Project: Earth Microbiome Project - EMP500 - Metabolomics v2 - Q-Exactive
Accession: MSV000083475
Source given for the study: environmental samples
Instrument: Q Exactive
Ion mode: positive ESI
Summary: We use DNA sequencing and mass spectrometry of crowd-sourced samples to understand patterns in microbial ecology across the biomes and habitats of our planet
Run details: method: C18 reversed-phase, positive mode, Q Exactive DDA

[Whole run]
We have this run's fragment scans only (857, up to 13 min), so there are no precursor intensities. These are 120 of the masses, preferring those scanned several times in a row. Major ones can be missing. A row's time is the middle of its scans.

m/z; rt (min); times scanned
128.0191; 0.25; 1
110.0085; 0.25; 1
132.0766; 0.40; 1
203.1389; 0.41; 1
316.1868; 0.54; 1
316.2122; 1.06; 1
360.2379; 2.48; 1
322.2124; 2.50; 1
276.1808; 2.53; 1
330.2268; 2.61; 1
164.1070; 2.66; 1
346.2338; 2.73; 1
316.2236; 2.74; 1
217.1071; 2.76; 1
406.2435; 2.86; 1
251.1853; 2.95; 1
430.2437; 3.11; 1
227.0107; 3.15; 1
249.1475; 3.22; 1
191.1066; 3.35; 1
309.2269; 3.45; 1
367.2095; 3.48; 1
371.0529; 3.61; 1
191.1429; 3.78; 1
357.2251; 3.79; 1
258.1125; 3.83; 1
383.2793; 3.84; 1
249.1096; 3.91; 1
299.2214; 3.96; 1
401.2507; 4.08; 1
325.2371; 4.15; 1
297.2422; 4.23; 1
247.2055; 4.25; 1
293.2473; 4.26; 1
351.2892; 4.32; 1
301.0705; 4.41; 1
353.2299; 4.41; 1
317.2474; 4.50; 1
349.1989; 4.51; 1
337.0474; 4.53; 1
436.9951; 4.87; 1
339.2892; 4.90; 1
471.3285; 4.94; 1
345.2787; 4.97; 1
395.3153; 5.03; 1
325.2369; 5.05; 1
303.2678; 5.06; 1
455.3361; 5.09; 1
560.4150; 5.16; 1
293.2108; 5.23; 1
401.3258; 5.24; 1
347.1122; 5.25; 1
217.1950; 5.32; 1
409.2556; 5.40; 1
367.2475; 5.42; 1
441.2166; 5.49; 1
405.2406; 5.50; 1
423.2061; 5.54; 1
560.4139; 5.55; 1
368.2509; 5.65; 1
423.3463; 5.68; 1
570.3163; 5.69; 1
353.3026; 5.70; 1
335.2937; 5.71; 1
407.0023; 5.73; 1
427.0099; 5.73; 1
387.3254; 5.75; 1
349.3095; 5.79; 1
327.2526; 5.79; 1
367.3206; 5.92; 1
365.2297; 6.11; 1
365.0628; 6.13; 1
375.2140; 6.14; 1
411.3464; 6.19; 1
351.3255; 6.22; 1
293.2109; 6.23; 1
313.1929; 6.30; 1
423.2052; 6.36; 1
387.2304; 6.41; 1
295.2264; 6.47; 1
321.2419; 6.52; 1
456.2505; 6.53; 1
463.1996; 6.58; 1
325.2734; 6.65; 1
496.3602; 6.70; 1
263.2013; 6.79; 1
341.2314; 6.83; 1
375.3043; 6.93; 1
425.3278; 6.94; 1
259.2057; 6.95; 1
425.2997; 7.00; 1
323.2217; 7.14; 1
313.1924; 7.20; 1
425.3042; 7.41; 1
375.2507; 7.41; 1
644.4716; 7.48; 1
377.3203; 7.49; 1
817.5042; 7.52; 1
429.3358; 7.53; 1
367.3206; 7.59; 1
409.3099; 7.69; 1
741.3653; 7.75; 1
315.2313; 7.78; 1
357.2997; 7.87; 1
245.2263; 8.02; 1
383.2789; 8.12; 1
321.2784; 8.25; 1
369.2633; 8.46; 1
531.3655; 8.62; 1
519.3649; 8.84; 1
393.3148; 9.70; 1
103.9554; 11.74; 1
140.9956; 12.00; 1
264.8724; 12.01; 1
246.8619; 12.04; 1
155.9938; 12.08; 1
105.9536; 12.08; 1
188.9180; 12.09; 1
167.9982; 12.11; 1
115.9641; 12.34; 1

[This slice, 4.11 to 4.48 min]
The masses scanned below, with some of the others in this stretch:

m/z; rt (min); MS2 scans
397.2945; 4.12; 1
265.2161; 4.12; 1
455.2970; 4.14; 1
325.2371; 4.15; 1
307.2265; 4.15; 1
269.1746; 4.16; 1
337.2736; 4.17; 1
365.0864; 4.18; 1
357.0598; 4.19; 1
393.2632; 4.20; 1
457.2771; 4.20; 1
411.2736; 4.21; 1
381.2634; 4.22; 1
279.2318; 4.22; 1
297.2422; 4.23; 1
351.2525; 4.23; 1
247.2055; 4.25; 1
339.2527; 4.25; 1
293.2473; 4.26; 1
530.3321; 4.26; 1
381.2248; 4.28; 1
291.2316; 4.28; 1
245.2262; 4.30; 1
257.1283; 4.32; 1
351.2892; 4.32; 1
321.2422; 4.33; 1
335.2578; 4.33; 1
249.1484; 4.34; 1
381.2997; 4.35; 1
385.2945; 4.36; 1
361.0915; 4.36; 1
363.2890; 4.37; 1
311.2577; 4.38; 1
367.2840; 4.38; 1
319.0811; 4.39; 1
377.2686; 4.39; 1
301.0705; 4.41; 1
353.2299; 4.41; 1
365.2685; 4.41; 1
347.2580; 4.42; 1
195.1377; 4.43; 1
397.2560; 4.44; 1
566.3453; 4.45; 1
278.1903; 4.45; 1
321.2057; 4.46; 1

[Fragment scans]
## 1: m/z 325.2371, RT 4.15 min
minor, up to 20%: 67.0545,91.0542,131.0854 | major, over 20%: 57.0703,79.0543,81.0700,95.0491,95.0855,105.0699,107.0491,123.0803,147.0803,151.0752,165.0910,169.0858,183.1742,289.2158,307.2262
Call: Ion formula C19H33O4+; adduct and structure open. Estimated probability 1.00.
Annotated peaks:
  57.0703 C4H9+
  67.0545 C5H7+
  79.0543 C6H7+
  81.0700 C6H9+
  91.0542 C7H7+
  95.0491 C6H7O+
  95.0855 C7H11+
  105.0699 C8H9+
  107.0491 C7H7O+
  123.0803 C8H11O+
  147.0803 C10H11O+
  151.0752 C9H11O2+ (C10H22O2 lost)
  165.0910 C10H13O2+ (C9H20O2 lost)
  169.0858 C9H13O3+ (C10H20O lost)
  183.1742 C12H23O+ (C7H10O3 lost)
  289.2158 C19H29O2+ (2 H2O lost)
  307.2262 C19H31O3+ (H2O lost)

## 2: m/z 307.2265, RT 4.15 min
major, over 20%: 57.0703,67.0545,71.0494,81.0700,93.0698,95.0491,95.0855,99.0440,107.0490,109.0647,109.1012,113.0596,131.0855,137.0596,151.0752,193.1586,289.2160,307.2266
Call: Ion formula C19H31O3+; adduct and structure open. Estimated probability 1.00.
Annotated peaks:
  57.0703 C4H9+
  67.0545 C5H7+
  71.0494 C4H7O+
  81.0700 C6H9+
  93.0698 C7H9+
  95.0491 C6H7O+
  95.0855 C7H11+
  99.0440 C5H7O2+
  107.0490 C7H7O+
  109.0647 C7H9O+ (C12H22O2 lost)
  109.1012 C8H13+ (C11H18O3 lost)
  113.0596 C6H9O2+ (C13H22O lost)
  137.0596 C8H9O2+ (C11H22O lost)
  151.0752 C9H11O2+ (C10H20O lost)
  193.1586 C13H21O+ (C6H10O2 lost)
  289.2160 C19H29O2+ (H2O lost)
  307.2266 C19H31O3+ (precursor)

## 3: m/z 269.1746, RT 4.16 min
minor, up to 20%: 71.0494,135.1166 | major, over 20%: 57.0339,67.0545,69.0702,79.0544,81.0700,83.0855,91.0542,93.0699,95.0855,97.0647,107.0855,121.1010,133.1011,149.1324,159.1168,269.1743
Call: Ion formula C15H25O4+; adduct and structure open. Estimated probability 1.00.
Annotated peaks:
  57.0339 C3H5O+
  67.0545 C5H7+
  69.0702 C5H9+
  71.0494 C4H7O+ (C11H18O3 lost)
  79.0544 C6H7+ (C9H18O4 lost)
  81.0700 C6H9+ (C9H16O4 lost)
  83.0855 C6H11+ (C9H14O4 lost)
  91.0542 C7H7+ (C8H18O4 lost)
  93.0699 C7H9+ (C8H16O4 lost)
  95.0855 C7H11+ (C8H14O4 lost)
  97.0647 C6H9O+ (C9H16O3 lost)
  107.0855 C8H11+ (C7H14O4 lost)
  149.1324 C11H17+ (C4H8O4 lost)
  159.1168 C12H15+
  269.1743 C15H25O4+ (precursor)

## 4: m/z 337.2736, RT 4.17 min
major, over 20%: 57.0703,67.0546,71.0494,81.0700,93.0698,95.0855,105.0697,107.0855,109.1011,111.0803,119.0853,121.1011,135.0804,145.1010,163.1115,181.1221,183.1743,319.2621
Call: Ion formula C21H37O3+; adduct and structure open. Estimated probability 0.99.
Annotated peaks:
  57.0703 C4H9+
  67.0546 C5H7+
  71.0494 C4H7O+
  81.0700 C6H9+
  93.0698 C7H9+
  95.0855 C7H11+
  105.0697 C8H9+
  107.0855 C8H11+
  109.1011 C8H13+
  111.0803 C7H11O+
  119.0853 C9H11+
  135.0804 C9H11O+
  163.1115 C11H15O+ (C10H22O2 lost)
  181.1221 C11H17O2+ (C10H20O lost)
  183.1743 C12H23O+ (C9H14O2 lost)
  319.2621 C21H35O2+ (H2O lost)

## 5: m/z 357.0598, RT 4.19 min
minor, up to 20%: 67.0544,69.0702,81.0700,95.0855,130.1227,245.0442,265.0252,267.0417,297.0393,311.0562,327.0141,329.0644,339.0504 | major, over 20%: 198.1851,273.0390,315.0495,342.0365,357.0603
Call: C18H13O8+; most likely C18H12O8 as [M+H]+. No structure assigned. Estimated probability 0.75.
Annotated peaks:
  245.0442 C13H9O5+ (C5H4O3 lost)
  273.0390 C14H9O6+ (C4H4O2 lost)
  297.0393 C16H9O6+ (C2H4O2 lost)
  315.0495 C16H11O7+ (C2H2O lost)
  329.0644 C17H13O7+ (CO lost)
  339.0504 C18H11O7+ (H2O lost)
  342.0365 C17H10O8+•
  357.0603 C18H13O8+ (precursor)

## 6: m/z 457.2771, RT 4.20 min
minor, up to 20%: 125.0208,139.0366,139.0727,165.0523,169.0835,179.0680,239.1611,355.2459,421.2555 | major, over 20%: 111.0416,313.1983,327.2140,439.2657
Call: Candidate ion formulas, none certain: C22H42NaO8+ 0.26. Losses from the precursor: H2O to 439.2657.

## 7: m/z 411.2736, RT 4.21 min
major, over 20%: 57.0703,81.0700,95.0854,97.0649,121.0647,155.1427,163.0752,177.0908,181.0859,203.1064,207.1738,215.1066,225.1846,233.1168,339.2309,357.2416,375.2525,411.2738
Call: Tentative composition C23H39O6+. Estimated probability 0.70.
Annotated peaks:
  57.0703 C4H9+
  81.0700 C6H9+
  95.0854 C7H11+
  97.0649 C6H9O+
  121.0647 C8H9O+
  155.1427 C10H19O+
  163.0752 C10H11O2+
  177.0908 C11H13O2+
  181.0859 C10H13O3+
  203.1064 C13H15O2+
  207.1738 C14H23O+
  215.1066 C14H15O2+
  225.1846 C14H25O2+ (C9H14O4 lost)
  339.2309 C23H31O2+
  357.2416 C23H33O3+ (3 H2O lost)
  375.2525 C23H35O4+ (2 H2O lost)
  411.2738 C23H39O6+ (precursor)

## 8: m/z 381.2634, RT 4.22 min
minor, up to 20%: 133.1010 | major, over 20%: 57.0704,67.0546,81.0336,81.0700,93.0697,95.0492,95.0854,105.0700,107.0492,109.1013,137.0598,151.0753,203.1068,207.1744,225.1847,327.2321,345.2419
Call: Ion formula C22H37O5+; adduct and structure open. Estimated probability 0.96.
Annotated peaks:
  57.0704 C4H9+
  67.0546 C5H7+
  81.0336 C5H5O+
  81.0700 C6H9+
  93.0697 C7H9+
  95.0492 C6H7O+
  95.0854 C7H11+
  105.0700 C8H9+
  107.0492 C7H7O+
  109.1013 C8H13+
  137.0598 C8H9O2+
  151.0753 C9H11O2+
  203.1068 C13H15O2+
  207.1744 C14H23O+ (C8H14O4 lost)
  225.1847 C14H25O2+ (C8H12O3 lost)
  327.2321 C22H31O2+ (3 H2O lost)
  345.2419 C22H33O3+ (2 H2O lost)

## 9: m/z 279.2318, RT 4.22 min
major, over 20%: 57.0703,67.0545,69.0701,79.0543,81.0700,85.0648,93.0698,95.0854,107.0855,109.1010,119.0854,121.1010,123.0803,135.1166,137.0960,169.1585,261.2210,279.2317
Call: Ion formula C18H31O2+; adduct and structure open. Estimated probability 1.00.
Annotated peaks:
  57.0703 C4H9+
  67.0545 C5H7+
  69.0701 C5H9+
  79.0543 C6H7+
  81.0700 C6H9+ (C12H22O2 lost)
  85.0648 C5H9O+ (C13H22O lost)
  93.0698 C7H9+ (C11H22O2 lost)
  95.0854 C7H11+ (C11H20O2 lost)
  107.0855 C8H11+ (C10H20O2 lost)
  109.1010 C8H13+ (C10H18O2 lost)
  119.0854 C9H11+ (C9H20O2 lost)
  123.0803 C8H11O+ (C10H20O lost)
  137.0960 C9H13O+ (C9H18O lost)
  169.1585 C11H21O+ (C7H10O lost)
  261.2210 C18H29O+ (H2O lost)
  279.2317 C18H31O2+ (precursor)

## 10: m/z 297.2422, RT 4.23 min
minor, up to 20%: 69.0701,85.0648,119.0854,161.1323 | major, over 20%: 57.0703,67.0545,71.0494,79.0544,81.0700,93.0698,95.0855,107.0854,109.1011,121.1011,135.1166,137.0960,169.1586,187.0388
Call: Ion formula C18H33O3+; adduct and structure open. Estimated probability 1.00.
Annotated peaks:
  57.0703 C4H9+
  67.0545 C5H7+
  69.0701 C5H9+
  71.0494 C4H7O+
  79.0544 C6H7+
  81.0700 C6H9+
  85.0648 C5H9O+
  93.0698 C7H9+
  95.0855 C7H11+
  107.0854 C8H11+ (C10H22O3 lost)
  109.1011 C8H13+ (C10H20O3 lost)
  119.0854 C9H11+
  137.0960 C9H13O+ (C9H20O2 lost)
  169.1586 C11H21O+ (C7H12O2 lost)

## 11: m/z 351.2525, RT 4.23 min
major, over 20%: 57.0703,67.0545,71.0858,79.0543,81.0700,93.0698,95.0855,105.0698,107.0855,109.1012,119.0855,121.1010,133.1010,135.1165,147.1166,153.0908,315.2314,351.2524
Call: Tentatively the lipid MG 18:3;O (C21H36O5, [M+H-H2O]+). Estimated probability 0.62.
Annotated peaks:
  57.0703 C4H9+
  67.0545 C5H7+
  71.0858 C5H11+
  79.0543 C6H7+
  81.0700 C6H9+
  93.0698 C7H9+
  95.0855 C7H11+
  105.0698 C8H9+
  107.0855 C8H11+
  109.1012 C8H13+
  119.0855 C9H11+
  153.0908 C9H13O2+ (C12H22O2 lost)
  315.2314 C21H31O2+ (2 H2O lost)
  351.2524 C21H35O4+ (precursor)

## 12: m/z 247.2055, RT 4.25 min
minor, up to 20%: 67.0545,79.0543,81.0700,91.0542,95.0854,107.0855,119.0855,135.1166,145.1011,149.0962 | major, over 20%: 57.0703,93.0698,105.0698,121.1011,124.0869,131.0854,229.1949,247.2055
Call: Tentatively the lipid FA 17:3 (C17H28O2, [M+H-H2O]+). Estimated probability 0.52.
Annotated peaks:
  57.0703 C4H9+ (C13H18O lost)
  67.0545 C5H7+ (C12H20O lost)
  79.0543 C6H7+ (C11H20O lost)
  81.0700 C6H9+ (C11H18O lost)
  91.0542 C7H7+ (C10H20O lost)
  93.0698 C7H9+ (C10H18O lost)
  95.0854 C7H11+ (C10H16O lost)
  105.0698 C8H9+ (C9H18O lost)
  107.0855 C8H11+ (C9H16O lost)
  119.0855 C9H11+ (C8H16O lost)
  149.0962 C10H13O+ (C7H14 lost)
  229.1949 C17H25+ (H2O lost)
  247.2055 C17H27O+ (precursor)

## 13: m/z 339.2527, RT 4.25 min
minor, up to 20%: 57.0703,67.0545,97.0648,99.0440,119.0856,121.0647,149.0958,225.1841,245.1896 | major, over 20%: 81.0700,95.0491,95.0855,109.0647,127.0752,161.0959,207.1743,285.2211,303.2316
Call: C20H35O4+; most likely C20H34O4 as [M+H]+. No structure assigned. Estimated probability 0.73.
Annotated peaks:
  57.0703 C4H9+
  67.0545 C5H7+
  81.0700 C6H9+
  95.0491 C6H7O+
  95.0855 C7H11+
  97.0648 C6H9O+
  99.0440 C5H7O2+
  109.0647 C7H9O+
  119.0856 C9H11+
  121.0647 C8H9O+
  127.0752 C7H11O2+
  149.0958 C10H13O+ (C10H22O3 lost)
  161.0959 C11H13O+
  207.1743 C14H23O+ (C6H12O3 lost)
  225.1841 C14H25O2+ (C6H10O2 lost)
  245.1896 C17H25O+
  285.2211 C20H29O+ (3 H2O lost)
  303.2316 C20H31O2+ (2 H2O lost)
Candidates for C20H34O4 [M+H]+, with the chance of each:
  CCCCCCCC(=O)CCCC(=O)CCCC(=O)CCC(C)=O (in silico) (0.10)
  other (0.90)

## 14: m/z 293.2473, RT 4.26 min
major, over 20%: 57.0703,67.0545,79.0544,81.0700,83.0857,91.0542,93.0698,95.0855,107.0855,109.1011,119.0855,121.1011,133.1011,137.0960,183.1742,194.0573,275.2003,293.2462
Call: Tentatively the lipid FA 18:3 methyl ester (C19H32O2, [M+H]+). Estimated probability 0.55.
Annotated peaks:
  57.0703 C4H9+
  67.0545 C5H7+
  79.0544 C6H7+
  81.0700 C6H9+
  83.0857 C6H11+
  91.0542 C7H7+
  93.0698 C7H9+
  95.0855 C7H11+ (C12H22O2 lost)
  107.0855 C8H11+ (C11H22O2 lost)
  109.1011 C8H13+ (C11H20O2 lost)
  119.0855 C9H11+ (C10H22O2 lost)
  137.0960 C9H13O+ (C10H20O lost)
  183.1742 C12H23O+ (C7H10O lost)
  293.2462 C19H33O2+ (precursor)

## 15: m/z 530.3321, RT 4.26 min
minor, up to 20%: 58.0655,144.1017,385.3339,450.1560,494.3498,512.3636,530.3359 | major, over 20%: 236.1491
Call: Tentative composition C27H48NO9+. Estimated probability 0.57.
Annotated peaks:
  58.0655 C3H8N+
  144.1017 C7H14NO2+
  236.1491 C10H22NO5+
  530.3359 C27H48NO9+ (precursor)

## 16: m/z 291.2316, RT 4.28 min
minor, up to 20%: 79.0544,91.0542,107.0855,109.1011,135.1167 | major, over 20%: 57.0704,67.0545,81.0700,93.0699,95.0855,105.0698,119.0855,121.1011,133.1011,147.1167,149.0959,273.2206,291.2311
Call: Ion formula C19H31O2+; adduct and structure open. Estimated probability 1.00. Likely class: Fatty Acyls.
Annotated peaks:
  57.0704 C4H9+
  67.0545 C5H7+
  79.0544 C6H7+
  81.0700 C6H9+
  91.0542 C7H7+
  93.0699 C7H9+ (C12H22O2 lost)
  95.0855 C7H11+ (C12H20O2 lost)
  105.0698 C8H9+ (C11H22O2 lost)
  107.0855 C8H11+ (C11H20O2 lost)
  109.1011 C8H13+ (C11H18O2 lost)
  119.0855 C9H11+ (C10H20O2 lost)
  149.0959 C10H13O+ (C9H18O lost)
  273.2206 C19H29O+ (H2O lost)
  291.2311 C19H31O2+ (precursor)

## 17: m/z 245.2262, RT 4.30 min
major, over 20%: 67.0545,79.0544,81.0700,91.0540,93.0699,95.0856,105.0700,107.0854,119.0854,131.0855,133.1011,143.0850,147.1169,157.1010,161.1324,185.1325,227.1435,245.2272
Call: Fragments with one fitting formula: 119.0854 C9H11+, 107.0854 C8H11+, 105.0700 C8H9+, 95.0856 C7H11+, 93.0699 C7H9+, 91.0540 C7H7+, 81.0700 C6H9+, 79.0544 C6H7+, 67.0545 C5H7+. Possible markers: 91.0540 (benzyl or tropylium).

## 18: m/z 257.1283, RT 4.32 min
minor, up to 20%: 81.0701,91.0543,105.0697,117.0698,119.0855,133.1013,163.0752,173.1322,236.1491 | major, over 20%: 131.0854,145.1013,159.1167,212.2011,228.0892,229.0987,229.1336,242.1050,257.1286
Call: Tentative composition C15H17N2O2+. Estimated probability 0.57.
Annotated peaks:
  81.0701 C6H9+ (C9H8N2O2 lost)
  91.0543 C7H7+ (C8H10N2O2 lost)
  105.0697 C8H9+ (C7H8N2O2 lost)
  117.0698 C9H9+ (C6H8N2O2 lost)
  119.0855 C9H11+ (C6H6N2O2 lost)
  159.1167 C12H15+ (C3H2N2O2 lost)
  163.0752 C10H11O2+ (C5H6N2 lost)
  173.1322 C13H17+ (C2N2O2 lost)
  228.0892 C13H12N2O2+•
  229.1336 C14H17N2O+ (CO lost)
  242.1050 C14H14N2O2+•
  257.1286 C15H17N2O2+ (precursor)

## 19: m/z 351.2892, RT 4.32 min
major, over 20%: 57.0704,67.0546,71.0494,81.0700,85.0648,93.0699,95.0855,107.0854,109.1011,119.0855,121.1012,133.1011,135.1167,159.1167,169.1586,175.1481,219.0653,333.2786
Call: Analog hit: FA 20:3 | [M+H]+ | delta +44.0262 | +C2H4O. 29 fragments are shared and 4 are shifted. Ion C22H39O3+, neutral C22H38O3. Treat the relationship as a lead only.
Annotated peaks:
  57.0704 C4H9+
  67.0546 C5H7+
  81.0700 C6H9+
  85.0648 C5H9O+
  93.0699 C7H9+
  95.0855 C7H11+
  107.0854 C8H11+
  109.1011 C8H13+
  119.0855 C9H11+
  159.1167 C12H15+
  175.1481 C13H19+ (C9H20O3 lost)
  333.2786 C22H37O2+ (H2O lost)

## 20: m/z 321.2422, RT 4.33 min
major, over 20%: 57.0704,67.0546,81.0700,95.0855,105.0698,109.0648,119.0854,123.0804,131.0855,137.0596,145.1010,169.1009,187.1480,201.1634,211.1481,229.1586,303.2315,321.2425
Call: Ion formula C20H33O3+; adduct and structure open. Estimated probability 1.00.
Annotated peaks:
  57.0704 C4H9+
  67.0546 C5H7+
  81.0700 C6H9+
  95.0855 C7H11+
  105.0698 C8H9+
  109.0648 C7H9O+
  119.0854 C9H11+
  123.0804 C8H11O+ (C12H22O2 lost)
  137.0596 C8H9O2+ (C12H24O lost)
  169.1009 C13H13+
  187.1480 C14H19+ (C6H14O3 lost)
  201.1634 C15H21+ (C5H12O3 lost)
  303.2315 C20H31O2+ (H2O lost)
  321.2425 C20H33O3+ (precursor)

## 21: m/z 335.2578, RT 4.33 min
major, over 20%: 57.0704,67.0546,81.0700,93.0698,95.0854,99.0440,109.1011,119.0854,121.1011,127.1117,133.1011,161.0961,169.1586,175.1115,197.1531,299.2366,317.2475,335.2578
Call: Ion formula C21H35O3+; adduct and structure open. Estimated probability 1.00.
Annotated peaks:
  57.0704 C4H9+
  67.0546 C5H7+
  81.0700 C6H9+
  93.0698 C7H9+
  95.0854 C7H11+
  99.0440 C5H7O2+
  109.1011 C8H13+
  119.0854 C9H11+
  127.1117 C8H15O+
  161.0961 C11H13O+ (C10H22O2 lost)
  169.1586 C11H21O+ (C10H14O2 lost)
  175.1115 C12H15O+ (C9H20O2 lost)
  197.1531 C12H21O2+ (C9H14O lost)
  299.2366 C21H31O+ (2 H2O lost)
  317.2475 C21H33O2+ (H2O lost)
  335.2578 C21H35O3+ (precursor)

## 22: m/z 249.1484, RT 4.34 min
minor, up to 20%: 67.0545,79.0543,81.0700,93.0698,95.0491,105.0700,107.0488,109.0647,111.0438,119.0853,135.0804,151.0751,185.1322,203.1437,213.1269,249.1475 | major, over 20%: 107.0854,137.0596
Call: C15H21O3+; most likely C15H20O3 as [M+H]+. No structure assigned. Estimated probability 0.78.
Annotated peaks:
  67.0545 C5H7+ (C10H14O3 lost)
  79.0543 C6H7+ (C9H14O3 lost)
  81.0700 C6H9+ (C9H12O3 lost)
  93.0698 C7H9+ (C8H12O3 lost)
  95.0491 C6H7O+ (C9H14O2 lost)
  105.0700 C8H9+ (C7H12O3 lost)
  107.0488 C7H7O+ (C8H14O2 lost)
  107.0854 C8H11+ (C7H10O3 lost)
  109.0647 C7H9O+ (C8H12O2 lost)
  111.0438 C6H7O2+ (C9H14O lost)
  119.0853 C9H11+ (C6H10O3 lost)
  135.0804 C9H11O+ (C6H10O2 lost)
  137.0596 C8H9O2+ (C7H12O lost)
  151.0751 C9H11O2+ (C6H10O lost)
  185.1322 C14H17+ (CH2O2 + H2O lost)
  203.1437 C14H19O+ (CH2O2 lost)
  213.1269 C15H17O+ (2 H2O lost)
  249.1475 C15H21O3+ (precursor)

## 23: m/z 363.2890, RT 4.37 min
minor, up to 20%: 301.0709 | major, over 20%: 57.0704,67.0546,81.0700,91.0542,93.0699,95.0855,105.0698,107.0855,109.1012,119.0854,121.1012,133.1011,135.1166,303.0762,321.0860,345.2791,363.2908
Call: Ion formula C23H39O3+; adduct and structure open. Estimated probability 0.97.
Annotated peaks:
  57.0704 C4H9+
  67.0546 C5H7+
  81.0700 C6H9+
  91.0542 C7H7+
  93.0699 C7H9+
  95.0855 C7H11+
  105.0698 C8H9+
  107.0855 C8H11+
  109.1012 C8H13+
  119.0854 C9H11+
  345.2791 C23H37O2+ (H2O lost)
  363.2908 C23H39O3+ (precursor)

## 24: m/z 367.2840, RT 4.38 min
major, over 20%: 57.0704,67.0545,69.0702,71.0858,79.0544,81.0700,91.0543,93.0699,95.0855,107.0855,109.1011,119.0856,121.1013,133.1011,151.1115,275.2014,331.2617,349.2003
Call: C22H39O4+; most likely C22H38O4 as [M+H]+. No structure assigned. Estimated probability 0.76. Likely class: Fatty Acyls.
Annotated peaks:
  57.0704 C4H9+
  67.0545 C5H7+
  69.0702 C5H9+
  71.0858 C5H11+
  79.0544 C6H7+
  81.0700 C6H9+
  91.0543 C7H7+
  93.0699 C7H9+
  95.0855 C7H11+
  107.0855 C8H11+
  109.1011 C8H13+
  119.0856 C9H11+
  151.1115 C10H15O+

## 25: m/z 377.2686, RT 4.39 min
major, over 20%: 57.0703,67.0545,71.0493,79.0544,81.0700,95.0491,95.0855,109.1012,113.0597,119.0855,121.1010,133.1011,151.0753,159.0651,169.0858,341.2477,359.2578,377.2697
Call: Ion formula C23H37O4+; adduct and structure open. Estimated probability 0.99.
Annotated peaks:
  57.0703 C4H9+
  67.0545 C5H7+
  71.0493 C4H7O+
  79.0544 C6H7+
  81.0700 C6H9+
  95.0491 C6H7O+
  95.0855 C7H11+
  109.1012 C8H13+
  113.0597 C6H9O2+
  119.0855 C9H11+
  151.0753 C9H11O2+
  159.0651 C7H11O4+
  169.0858 C9H13O3+
  341.2477 C23H33O2+ (2 H2O lost)
  359.2578 C23H35O3+ (H2O lost)
  377.2697 C23H37O4+ (precursor)

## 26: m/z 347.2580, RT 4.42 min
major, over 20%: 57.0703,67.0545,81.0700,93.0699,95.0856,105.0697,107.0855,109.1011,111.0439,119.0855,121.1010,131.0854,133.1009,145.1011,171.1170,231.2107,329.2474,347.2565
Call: Ion formula C22H35O3+; adduct and structure open. Estimated probability 1.00.
Annotated peaks:
  57.0703 C4H9+
  67.0545 C5H7+
  81.0700 C6H9+
  93.0699 C7H9+
  95.0856 C7H11+
  105.0697 C8H9+
  107.0855 C8H11+
  109.1011 C8H13+
  111.0439 C6H7O2+
  119.0855 C9H11+
  171.1170 C13H15+ (C9H20O3 lost)
  231.2107 C17H27+ (C5H8O3 lost)
  329.2474 C22H33O2+ (H2O lost)
  347.2565 C22H35O3+ (precursor)

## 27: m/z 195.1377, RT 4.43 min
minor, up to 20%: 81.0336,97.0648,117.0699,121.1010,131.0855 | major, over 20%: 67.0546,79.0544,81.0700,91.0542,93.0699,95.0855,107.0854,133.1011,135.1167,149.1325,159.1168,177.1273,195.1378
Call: Ion formula C12H19O2+; adduct and structure open. Estimated probability 1.00.
Annotated peaks:
  67.0546 C5H7+ (C7H12O2 lost)
  79.0544 C6H7+ (C6H12O2 lost)
  81.0336 C5H5O+ (C7H14O lost)
  81.0700 C6H9+ (C6H10O2 lost)
  91.0542 C7H7+ (C5H12O2 lost)
  93.0699 C7H9+ (C5H10O2 lost)
  95.0855 C7H11+ (C5H8O2 lost)
  97.0648 C6H9O+ (C6H10O lost)
  107.0854 C8H11+ (C4H8O2 lost)
  117.0699 C9H9+
  149.1325 C11H17+ (CH2O2 lost)
  159.1168 C12H15+ (2 H2O lost)
  177.1273 C12H17O+ (H2O lost)
  195.1378 C12H19O2+ (precursor)

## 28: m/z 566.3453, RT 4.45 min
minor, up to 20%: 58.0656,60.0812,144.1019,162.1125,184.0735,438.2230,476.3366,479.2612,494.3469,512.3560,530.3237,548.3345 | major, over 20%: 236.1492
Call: Candidate ion formulas, none certain: C32H49NNaO6+ 0.18. Losses from the precursor: H2O to 548.3345. Fragments with one fitting formula: 144.1019 C7H14NO2+.

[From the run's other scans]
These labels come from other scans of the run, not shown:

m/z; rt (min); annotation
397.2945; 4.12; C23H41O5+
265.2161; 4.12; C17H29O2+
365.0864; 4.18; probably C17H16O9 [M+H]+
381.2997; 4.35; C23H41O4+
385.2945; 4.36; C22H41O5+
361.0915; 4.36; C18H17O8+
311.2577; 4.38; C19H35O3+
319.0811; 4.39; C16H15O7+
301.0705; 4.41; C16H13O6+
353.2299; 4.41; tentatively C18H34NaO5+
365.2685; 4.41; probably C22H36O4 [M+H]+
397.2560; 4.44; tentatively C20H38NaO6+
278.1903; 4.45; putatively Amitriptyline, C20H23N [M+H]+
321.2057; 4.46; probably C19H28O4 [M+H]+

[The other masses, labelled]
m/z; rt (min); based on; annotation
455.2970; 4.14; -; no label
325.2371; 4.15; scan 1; C19H33O4+
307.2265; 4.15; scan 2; C19H31O3+
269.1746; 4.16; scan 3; C15H25O4+
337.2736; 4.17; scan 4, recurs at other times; C21H37O3+ (perhaps background, or a peak's tail)
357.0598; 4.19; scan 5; probably C18H12O8 [M+H]+
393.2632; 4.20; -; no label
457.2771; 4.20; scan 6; no label
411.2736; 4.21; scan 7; tentatively C23H39O6+
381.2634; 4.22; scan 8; C22H37O5+
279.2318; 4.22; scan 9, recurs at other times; C18H31O2+ (perhaps background, or a peak's tail)
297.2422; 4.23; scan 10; C18H33O3+
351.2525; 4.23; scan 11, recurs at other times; tentatively MG 18:3;O, C21H36O5 [M+H-H2O]+ (perhaps background, or a peak's tail)
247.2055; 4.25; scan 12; tentatively FA 17:3, C17H28O2 [M+H-H2O]+
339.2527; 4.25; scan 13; probably C20H34O4 [M+H]+
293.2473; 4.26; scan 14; tentatively FA 18:3 methyl ester, C19H32O2 [M+H]+
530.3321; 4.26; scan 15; tentatively C27H48NO9+
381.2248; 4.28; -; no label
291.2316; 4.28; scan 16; C19H31O2+
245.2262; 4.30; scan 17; no label
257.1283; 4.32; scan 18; tentatively C15H17N2O2+
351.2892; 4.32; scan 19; probably C22H38O3 [M+H]+
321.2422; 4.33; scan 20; C20H33O3+
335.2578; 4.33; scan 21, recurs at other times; C21H35O3+ (perhaps background, or a peak's tail)
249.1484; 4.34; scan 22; probably C15H20O3 [M+H]+
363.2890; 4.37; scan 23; C23H39O3+
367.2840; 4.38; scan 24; probably C22H38O4 [M+H]+
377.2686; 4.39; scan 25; C23H37O4+
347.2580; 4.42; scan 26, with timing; probably [M+H-H2O]+ of the molecule that gives 365.2685 (C22H36O4)
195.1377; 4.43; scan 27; C12H19O2+
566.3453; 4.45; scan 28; no label

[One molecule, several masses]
- At 4.41 min, 2 masses probably come from one molecule, C22H36O4: 365.2685 [M+H]+ and 347.2580 [M+H-H2O]+.